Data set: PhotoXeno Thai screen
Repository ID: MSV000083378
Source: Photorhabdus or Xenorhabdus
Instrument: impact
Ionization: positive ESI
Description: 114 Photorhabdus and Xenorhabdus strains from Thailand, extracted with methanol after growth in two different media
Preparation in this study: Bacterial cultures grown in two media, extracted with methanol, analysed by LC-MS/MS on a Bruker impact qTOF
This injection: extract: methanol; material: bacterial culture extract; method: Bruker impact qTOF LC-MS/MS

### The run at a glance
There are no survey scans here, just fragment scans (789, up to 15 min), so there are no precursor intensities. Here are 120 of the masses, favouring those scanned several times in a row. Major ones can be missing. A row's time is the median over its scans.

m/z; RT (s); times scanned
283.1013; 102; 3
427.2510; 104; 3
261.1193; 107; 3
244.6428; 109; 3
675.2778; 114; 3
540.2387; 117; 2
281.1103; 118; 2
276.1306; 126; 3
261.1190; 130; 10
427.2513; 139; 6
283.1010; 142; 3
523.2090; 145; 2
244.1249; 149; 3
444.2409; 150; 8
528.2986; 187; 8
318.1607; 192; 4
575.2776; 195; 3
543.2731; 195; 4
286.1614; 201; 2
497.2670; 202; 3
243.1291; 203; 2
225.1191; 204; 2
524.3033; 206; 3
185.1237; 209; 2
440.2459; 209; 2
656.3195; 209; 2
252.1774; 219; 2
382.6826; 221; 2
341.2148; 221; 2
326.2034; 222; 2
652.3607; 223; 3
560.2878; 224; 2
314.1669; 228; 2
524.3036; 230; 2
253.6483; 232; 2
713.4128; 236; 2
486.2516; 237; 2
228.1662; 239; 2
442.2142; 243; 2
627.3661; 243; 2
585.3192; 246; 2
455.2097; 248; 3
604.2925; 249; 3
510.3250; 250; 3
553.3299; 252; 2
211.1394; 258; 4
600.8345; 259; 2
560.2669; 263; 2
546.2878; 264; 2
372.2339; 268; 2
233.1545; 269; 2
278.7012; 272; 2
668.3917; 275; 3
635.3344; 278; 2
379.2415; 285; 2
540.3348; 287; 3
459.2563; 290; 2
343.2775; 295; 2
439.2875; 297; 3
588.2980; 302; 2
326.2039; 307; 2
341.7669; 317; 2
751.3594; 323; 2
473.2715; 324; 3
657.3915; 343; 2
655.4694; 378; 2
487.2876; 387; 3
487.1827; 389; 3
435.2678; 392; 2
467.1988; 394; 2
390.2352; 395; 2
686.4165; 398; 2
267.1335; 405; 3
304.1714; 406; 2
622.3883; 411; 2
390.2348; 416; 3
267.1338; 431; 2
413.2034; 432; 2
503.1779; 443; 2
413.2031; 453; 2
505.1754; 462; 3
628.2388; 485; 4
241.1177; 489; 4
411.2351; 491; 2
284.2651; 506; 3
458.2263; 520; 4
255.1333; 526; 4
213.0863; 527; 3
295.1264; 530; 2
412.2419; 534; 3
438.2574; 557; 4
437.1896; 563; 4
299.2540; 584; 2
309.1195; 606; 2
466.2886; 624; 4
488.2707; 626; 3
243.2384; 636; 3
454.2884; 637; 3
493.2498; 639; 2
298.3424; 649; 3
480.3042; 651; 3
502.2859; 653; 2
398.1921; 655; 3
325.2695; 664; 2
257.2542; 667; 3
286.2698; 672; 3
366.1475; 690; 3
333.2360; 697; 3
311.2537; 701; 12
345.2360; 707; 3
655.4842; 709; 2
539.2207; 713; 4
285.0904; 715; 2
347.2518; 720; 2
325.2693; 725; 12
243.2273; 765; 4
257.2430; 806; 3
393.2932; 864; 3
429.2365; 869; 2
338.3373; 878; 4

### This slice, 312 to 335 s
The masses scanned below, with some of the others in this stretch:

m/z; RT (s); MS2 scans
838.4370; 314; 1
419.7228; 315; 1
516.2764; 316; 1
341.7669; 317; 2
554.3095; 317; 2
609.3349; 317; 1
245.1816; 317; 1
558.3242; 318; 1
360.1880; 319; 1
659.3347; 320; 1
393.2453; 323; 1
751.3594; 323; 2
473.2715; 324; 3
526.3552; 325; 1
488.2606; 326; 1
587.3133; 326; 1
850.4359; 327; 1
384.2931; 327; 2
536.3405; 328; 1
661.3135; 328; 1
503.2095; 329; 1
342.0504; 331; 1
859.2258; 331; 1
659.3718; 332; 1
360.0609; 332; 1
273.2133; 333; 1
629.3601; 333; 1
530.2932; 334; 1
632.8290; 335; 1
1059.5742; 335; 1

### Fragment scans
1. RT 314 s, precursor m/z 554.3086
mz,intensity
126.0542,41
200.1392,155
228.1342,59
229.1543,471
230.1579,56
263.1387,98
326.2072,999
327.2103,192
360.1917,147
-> Likely formula C26H43N5O8 ([M+H]+, ion C26H44N5O8+). (p = 0.90). Likely class: Polypeptides.
Possible structures for C26H43N5O8 [M+H]+ (probability):
- 0.08 CCC(C)C(NC(=O)C1CCCN1C(=O)C1CCCN1C(=O)C(NC(=O)C(N)CC(=O)O)C(C)CC)C(=O)O (in silico)
- 0.03 CCC(C)C(NC(=O)C(N)CC(=O)O)C(=O)N1CCCC1C(=O)N1CCCC1C(=O)NC(CC(C)C)C(=O)O (in silico)
- 0.89 none of these
Peak formulas, by exact mass:
- 229.1543: C11H21N2O3+
- 200.1392: C9H18N3O2+
- 126.0542: C6H8NO2+

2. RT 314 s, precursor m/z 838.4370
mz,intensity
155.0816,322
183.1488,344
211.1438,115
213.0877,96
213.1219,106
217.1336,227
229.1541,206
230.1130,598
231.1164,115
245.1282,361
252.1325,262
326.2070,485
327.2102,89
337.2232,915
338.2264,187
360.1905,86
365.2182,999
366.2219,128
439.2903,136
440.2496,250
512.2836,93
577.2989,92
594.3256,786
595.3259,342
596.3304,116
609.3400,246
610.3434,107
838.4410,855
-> Likely formula C41H59N9O10 ([M+H]+, ion C41H60N9O10+). (p = 0.94). Likely class: Peptidomimetics.
Possible structures for C41H59N9O10 [M+H]+ (probability):
- 0.52 CCC(C)C(NC(=O)C1CCCN1C(=O)CNC(=O)C1CCCN1C(=O)C(Cc1ccccc1)NC(=O)C1CCCN1)C(=O)N1CCCC1C(=O)NC(CC(N)=O)C(=O)O
- 0.05 CC(C)CC(NC(=O)C1CCCN1C(=O)CNC(=O)C1CCCN1C(=O)C(Cc1ccccc1)NC(=O)C1CCCN1)C(=O)N1CCCC1C(=O)NC(CC(N)=O)C(=O)O (in silico)
- 0.43 none of these
Peak formulas, by exact mass:
- 838.4410: C41H60N9O10+ (precursor)
- 229.1541: C11H21N2O3+
- 217.1336: C13H17N2O+
- 211.1438: C11H19N2O2+
- 183.1488: C10H19N2O+
- 155.0816: C7H11N2O2+

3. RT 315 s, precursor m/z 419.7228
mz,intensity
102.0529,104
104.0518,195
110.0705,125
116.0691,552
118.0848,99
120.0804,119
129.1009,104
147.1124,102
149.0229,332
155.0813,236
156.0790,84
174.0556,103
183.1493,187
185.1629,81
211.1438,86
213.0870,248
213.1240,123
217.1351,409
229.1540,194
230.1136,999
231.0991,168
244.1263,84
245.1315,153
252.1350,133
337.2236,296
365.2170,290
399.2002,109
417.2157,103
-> Low-mass fragments fit 118.0848 C5H12NO2+, 116.0691 C5H10NO2+, 102.0529 C4H8NO2+.

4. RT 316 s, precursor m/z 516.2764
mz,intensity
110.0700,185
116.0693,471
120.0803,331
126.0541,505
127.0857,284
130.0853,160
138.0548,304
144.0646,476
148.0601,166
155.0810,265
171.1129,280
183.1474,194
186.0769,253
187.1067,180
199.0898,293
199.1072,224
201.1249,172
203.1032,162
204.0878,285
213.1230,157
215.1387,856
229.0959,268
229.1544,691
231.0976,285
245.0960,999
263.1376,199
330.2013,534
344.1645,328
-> Ion formula probably C26H38N5O6+. (p = 0.51).
Peak formulas, by exact mass:
- 344.1645: C23H22NO2+
- 263.1376: C14H19N2O3+
- 245.0960: C18H13O+
- 229.1544: C11H21N2O3+
- 229.0959: C13H13N2O2+
- 215.1387: C10H19N2O3+
- 213.1230: C10H17N2O3+
- 199.1072: C9H15N2O3+
- 187.1067: C8H15N2O3+
- 183.1474: C10H19N2O+
- 171.1129: C8H15N2O2+
- 155.0810: C7H11N2O2+
- 144.0646: C6H10NO3+
- 138.0548: C7H8NO2+
- 130.0853: C6H12NO2+
- 127.0857: C6H11N2O+
- 126.0541: C6H8NO2+
- 116.0693: C5H10NO2+
- 110.0700: C5H8N3+

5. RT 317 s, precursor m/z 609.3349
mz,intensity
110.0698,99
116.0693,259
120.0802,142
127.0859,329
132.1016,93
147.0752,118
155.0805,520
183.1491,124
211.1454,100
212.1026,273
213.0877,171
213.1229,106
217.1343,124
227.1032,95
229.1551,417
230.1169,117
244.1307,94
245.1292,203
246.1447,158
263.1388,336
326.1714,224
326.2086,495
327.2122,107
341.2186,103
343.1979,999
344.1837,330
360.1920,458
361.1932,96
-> Low-mass fragments fit 116.0693 C5H10NO2+.

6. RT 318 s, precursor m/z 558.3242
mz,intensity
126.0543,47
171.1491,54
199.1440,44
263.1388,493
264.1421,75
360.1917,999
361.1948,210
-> Tentatively CC(C)C(N)C(=O)NC(C(=O)N1CCCC1C(=O)N1CCCC1C(=O)NC(Cc1ccccc1)C(=O)O)C(C)C or a related isomer (C29H43N5O6, [M+H]+). (p = 0.70). Likely class: Polypeptides.
Peak formulas, by exact mass:
- 360.1917: C19H26N3O4+ (C10H18N2O2 lost)
- 199.1440: C10H19N2O2+
- 171.1491: C9H19N2O+
- 126.0543: C6H8NO2+

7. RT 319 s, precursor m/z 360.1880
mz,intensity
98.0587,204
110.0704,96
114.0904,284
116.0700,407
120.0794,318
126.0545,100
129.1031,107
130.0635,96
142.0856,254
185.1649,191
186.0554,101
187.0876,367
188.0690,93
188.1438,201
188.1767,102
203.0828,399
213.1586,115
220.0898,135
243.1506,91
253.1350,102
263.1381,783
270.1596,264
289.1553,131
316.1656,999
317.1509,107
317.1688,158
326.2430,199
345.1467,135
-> Reads as metal adduct ion. (p = 0.51)

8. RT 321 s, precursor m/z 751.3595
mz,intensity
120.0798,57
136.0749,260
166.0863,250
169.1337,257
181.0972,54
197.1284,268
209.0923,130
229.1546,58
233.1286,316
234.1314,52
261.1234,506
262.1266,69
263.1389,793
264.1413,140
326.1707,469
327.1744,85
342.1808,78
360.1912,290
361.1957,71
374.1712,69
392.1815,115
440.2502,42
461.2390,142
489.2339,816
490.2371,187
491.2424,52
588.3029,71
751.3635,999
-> Likely CC(C)C(NC(=O)C1CCCN1C(=O)C(N)Cc1ccc(O)cc1)C(=O)NC(CCC(=O)O)C(=O)N1CCCC1C(=O)NC(Cc1ccccc1)C(=O)O or a close isomer (C38H50N6O10, [M+H]+). (p = 0.78).
Peak formulas, by exact mass:
- 751.3635: C38H51N6O10+ (precursor)
- 229.1546: C11H21N2O3+
- 209.0923: C10H13N2O3+
- 197.1284: C10H17N2O2+
- 181.0972: C9H13N2O2+
- 169.1337: C9H17N2O+
- 166.0863: C9H12NO2+
- 136.0749: C8H10NO+

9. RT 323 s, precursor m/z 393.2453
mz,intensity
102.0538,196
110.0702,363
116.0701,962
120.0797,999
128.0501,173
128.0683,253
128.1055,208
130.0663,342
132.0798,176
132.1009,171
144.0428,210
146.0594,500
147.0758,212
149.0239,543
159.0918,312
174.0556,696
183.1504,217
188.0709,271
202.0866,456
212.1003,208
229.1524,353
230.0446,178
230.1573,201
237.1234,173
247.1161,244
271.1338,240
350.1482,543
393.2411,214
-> Low-mass fragments fit 116.0701 C5H10NO2+, 102.0538 C4H8NO2+.

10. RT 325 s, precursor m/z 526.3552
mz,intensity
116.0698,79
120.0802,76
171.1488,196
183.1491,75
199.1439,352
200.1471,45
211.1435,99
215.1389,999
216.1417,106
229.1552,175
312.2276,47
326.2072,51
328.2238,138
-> Likely formula C26H47N5O6 ([M+H]+, ion C26H48N5O6+). (p = 0.75).
Peak formulas, by exact mass:
- 328.2238: C16H30N3O4+ (C10H18N2O2 lost)
- 326.2072: C16H28N3O4+
- 312.2276: C16H30N3O3+
- 215.1389: C10H19N2O3+
- 211.1435: C11H19N2O2+
- 199.1439: C10H19N2O2+
- 183.1491: C10H19N2O+
- 171.1488: C9H19N2O+
- 116.0698: C5H10NO2+

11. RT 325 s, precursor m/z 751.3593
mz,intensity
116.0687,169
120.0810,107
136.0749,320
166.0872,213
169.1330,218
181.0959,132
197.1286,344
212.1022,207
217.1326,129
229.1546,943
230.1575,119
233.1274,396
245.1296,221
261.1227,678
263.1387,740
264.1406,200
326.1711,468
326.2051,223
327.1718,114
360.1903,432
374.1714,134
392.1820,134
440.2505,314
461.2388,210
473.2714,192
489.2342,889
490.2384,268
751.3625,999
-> Likely CC(C)C(NC(=O)C1CCCN1C(=O)C(N)Cc1ccc(O)cc1)C(=O)NC(CCC(=O)O)C(=O)N1CCCC1C(=O)NC(Cc1ccccc1)C(=O)O or a close isomer (C38H50N6O10, [M+H]+). (p = 0.72). Likely class: Carboxylic acids and derivatives. This scan alone may not settle the call.
Peak formulas, by exact mass:
- 751.3625: C38H51N6O10+ (precursor)
- 261.1227: C14H17N2O3+
- 233.1274: C13H17N2O2+
- 229.1546: C11H21N2O3+
- 217.1326: C13H17N2O+
- 212.1022: C9H14N3O3+
- 197.1286: C10H17N2O2+
- 181.0959: C9H13N2O2+
- 169.1330: C9H17N2O+
- 166.0872: C9H12NO2+
- 136.0749: C8H10NO+

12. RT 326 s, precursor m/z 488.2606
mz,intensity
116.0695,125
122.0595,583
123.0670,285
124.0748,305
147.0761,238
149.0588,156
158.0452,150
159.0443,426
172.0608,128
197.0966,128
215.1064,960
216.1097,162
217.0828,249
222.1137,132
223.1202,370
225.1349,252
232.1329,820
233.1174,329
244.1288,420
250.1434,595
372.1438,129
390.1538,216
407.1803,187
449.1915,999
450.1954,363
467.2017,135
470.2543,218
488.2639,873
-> Mass differences fit H2O to 470.2543. Low-mass fragments fit 116.0695 C5H10NO2+.

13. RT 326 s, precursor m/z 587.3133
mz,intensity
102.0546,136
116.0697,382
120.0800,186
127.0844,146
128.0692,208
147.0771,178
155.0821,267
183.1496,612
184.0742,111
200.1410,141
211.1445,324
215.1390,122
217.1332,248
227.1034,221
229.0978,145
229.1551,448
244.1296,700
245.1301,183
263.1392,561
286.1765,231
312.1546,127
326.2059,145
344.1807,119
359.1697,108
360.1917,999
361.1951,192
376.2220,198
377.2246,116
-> Likely formula C29H42N6O7 ([M+H]+, ion C29H43N6O7+). This scan alone may not settle the call. (p = 0.87).
Possible structures for C29H42N6O7 [M+H]+ (probability):
- 0.10 CC(C)CC(NC(=O)C1CCCN1C(=O)C(Cc1ccccc1)NC(=O)C1CCCN1C(=O)CN)C(=O)NCC(=O)O (in silico)
- 0.05 CCC(C)C(NC(=O)C1CCCN1C(=O)C(Cc1ccccc1)NC(=O)C1CCCN1C(=O)CN)C(=O)NCC(=O)O (in silico)
- 0.85 none of these
Peak formulas, by exact mass:
- 359.1697: C18H23N4O4+
- 217.1332: C13H17N2O+
- 215.1390: C10H19N2O3+
- 200.1410: C14H18N+
- 183.1496: C10H19N2O+
- 155.0821: C7H11N2O2+
- 147.0771: C5H11N2O3+
- 128.0692: C6H10NO2+
- 116.0697: C5H10NO2+
- 102.0546: C4H8NO2+

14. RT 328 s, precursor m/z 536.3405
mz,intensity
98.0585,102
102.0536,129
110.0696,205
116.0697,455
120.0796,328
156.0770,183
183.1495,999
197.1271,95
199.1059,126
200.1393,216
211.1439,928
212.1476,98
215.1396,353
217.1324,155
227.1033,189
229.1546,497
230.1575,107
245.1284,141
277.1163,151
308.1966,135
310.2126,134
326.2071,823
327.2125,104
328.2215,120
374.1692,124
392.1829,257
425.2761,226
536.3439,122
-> Tentatively CCC(C)C(NC(=O)C1CCCN1C(=O)C(CC(C)C)NC(=O)C1CCCN1)C(=O)N1CCCC1C(=O)O or a related isomer (C27H45N5O6, [M+H]+). (p = 0.50).
Possible structures for C27H45N5O6 [M+H]+ (probability):
- 0.15 CCC(C)C(NC(=O)C1CCCN1C(=O)C(CC(C)C)NC(=O)C1CCCN1)C(=O)N1CCCC1C(=O)O
- 0.85 none of these
Peak formulas, by exact mass:
- 536.3439: C27H46N5O6+ (precursor)
- 392.1829: C19H26N3O6+ (C8H20N2 lost)
- 308.1966: C16H26N3O3+
- 277.1163: C14H17N2O4+
- 229.1546: C11H21N2O3+
- 217.1324: C13H17N2O+
- 211.1439: C11H19N2O2+
- 200.1393: C9H18N3O2+
- 199.1059: C9H15N2O3+
- 197.1271: C10H17N2O2+
- 183.1495: C10H19N2O+
- 156.0770: C6H10N3O2+
- 116.0697: C5H10NO2+
- 110.0696: C5H8N3+
- 102.0536: C4H8NO2+
- 98.0585: C5H8NO+

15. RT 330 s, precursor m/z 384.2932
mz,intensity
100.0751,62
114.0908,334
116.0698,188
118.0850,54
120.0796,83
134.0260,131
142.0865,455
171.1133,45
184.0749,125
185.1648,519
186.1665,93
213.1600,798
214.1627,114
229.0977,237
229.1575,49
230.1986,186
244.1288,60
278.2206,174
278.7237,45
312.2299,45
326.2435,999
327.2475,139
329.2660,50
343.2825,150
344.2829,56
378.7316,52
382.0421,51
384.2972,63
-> Low-mass fragments fit 118.0850 C5H12NO2+, 116.0698 C5H10NO2+.

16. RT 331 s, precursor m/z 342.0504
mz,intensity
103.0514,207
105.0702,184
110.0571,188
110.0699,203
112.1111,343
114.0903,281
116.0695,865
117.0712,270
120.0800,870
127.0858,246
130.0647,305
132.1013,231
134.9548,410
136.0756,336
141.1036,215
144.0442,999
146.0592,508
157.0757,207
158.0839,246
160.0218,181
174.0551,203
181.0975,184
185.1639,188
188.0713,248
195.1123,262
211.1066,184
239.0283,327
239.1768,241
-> Ion formula probably C16H12N3O4S+. This scan alone may not settle the call.

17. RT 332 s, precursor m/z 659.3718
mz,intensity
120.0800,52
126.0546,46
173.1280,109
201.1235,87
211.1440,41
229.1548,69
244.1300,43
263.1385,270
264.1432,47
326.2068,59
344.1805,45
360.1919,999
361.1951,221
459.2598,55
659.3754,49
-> Likely formula C33H50N6O8 ([M+H]+, ion C33H51N6O8+). (p = 0.87).
Peak formulas, by exact mass:
- 459.2598: C24H35N4O5+
- 211.1440: C11H19N2O2+
- 201.1235: C9H17N2O3+
- 173.1280: C8H17N2O2+
- 126.0546: C6H8NO2+

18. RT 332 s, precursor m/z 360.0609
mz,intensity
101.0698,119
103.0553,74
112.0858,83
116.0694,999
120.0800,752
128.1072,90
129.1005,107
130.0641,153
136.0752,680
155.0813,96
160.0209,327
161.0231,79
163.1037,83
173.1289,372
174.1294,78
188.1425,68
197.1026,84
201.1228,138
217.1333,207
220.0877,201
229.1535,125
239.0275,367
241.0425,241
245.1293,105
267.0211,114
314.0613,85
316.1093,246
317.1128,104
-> Composition C16H14N3O5S+; not identified further. This scan alone may not settle the call.

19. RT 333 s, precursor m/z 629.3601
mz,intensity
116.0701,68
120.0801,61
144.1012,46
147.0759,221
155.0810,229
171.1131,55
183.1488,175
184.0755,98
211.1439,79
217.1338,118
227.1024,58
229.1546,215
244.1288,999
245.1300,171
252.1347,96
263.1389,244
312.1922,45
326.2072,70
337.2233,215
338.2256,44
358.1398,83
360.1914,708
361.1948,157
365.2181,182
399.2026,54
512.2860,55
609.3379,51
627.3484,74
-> Likely formula C32H48N6O7 ([M+H]+, ion C32H49N6O7+). (p = 0.77).
Peak formulas, by exact mass:
- 512.2860: C27H38N5O5+ (C5H11NO2 lost)
- 399.2026: C21H27N4O4+
- 358.1398: C18H20N3O5+
- 244.1288: C10H18N3O4+
- 217.1338: C13H17N2O+
- 211.1439: C11H19N2O2+
- 184.0755: C12H10NO+
- 183.1488: C10H19N2O+
- 171.1131: C8H15N2O2+
- 155.0810: C7H11N2O2+
- 147.0759: C5H11N2O3+
- 144.1012: C7H14NO2+
- 116.0701: C5H10NO2+

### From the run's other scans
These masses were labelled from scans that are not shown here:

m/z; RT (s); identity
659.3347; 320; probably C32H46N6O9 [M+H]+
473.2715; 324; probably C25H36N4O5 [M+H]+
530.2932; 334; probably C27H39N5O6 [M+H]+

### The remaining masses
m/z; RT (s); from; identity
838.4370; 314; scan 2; probably C41H59N9O10 [M+H]+
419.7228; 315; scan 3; no label
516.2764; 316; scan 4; tentatively C26H38N5O6+
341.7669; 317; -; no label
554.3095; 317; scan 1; probably C26H43N5O8 [M+H]+
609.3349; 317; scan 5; no label
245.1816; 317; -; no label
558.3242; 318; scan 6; tentatively CC(C)C(N)C(=O)NC(C(=O)N1CCCC1C(=O)N1CCCC1C(=O)NC(Cc1ccccc1)C(=O)O)C(C)C or an isomer, C29H43N5O6 [M+H]+
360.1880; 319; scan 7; probably a metal adduct ion
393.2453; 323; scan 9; no label
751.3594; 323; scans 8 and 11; likely CC(C)C(NC(=O)C1CCCN1C(=O)C(N)Cc1ccc(O)cc1)C(=O)NC(CCC(=O)O)C(=O)N1CCCC1C(=O)NC(Cc1ccccc1)C(=O)O or an isomer, C38H50N6O10 [M+H]+
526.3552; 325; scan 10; probably C26H47N5O6 [M+H]+
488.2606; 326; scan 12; no label
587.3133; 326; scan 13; probably C29H42N6O7 [M+H]+
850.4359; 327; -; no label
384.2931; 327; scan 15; no label
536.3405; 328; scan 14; tentatively CCC(C)C(NC(=O)C1CCCN1C(=O)C(CC(C)C)NC(=O)C1CCCN1)C(=O)N1CCCC1C(=O)O or an isomer, C27H45N5O6 [M+H]+
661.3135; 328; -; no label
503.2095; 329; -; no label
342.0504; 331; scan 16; tentatively C16H12N3O4S+
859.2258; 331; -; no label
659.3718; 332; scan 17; probably C33H50N6O8 [M+H]+
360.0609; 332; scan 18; probably C16H14N3O5S+
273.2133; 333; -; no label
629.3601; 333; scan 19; probably C32H48N6O7 [M+H]+
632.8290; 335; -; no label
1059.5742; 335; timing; probably [2M+H]+ of the molecule that gives 530.2932 (C27H39N5O6)

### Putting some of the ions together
- At 334 s, 2 masses probably come from one molecule, C27H39N5O6: 530.2932 [M+H]+ and 1059.5742 [2M+H]+.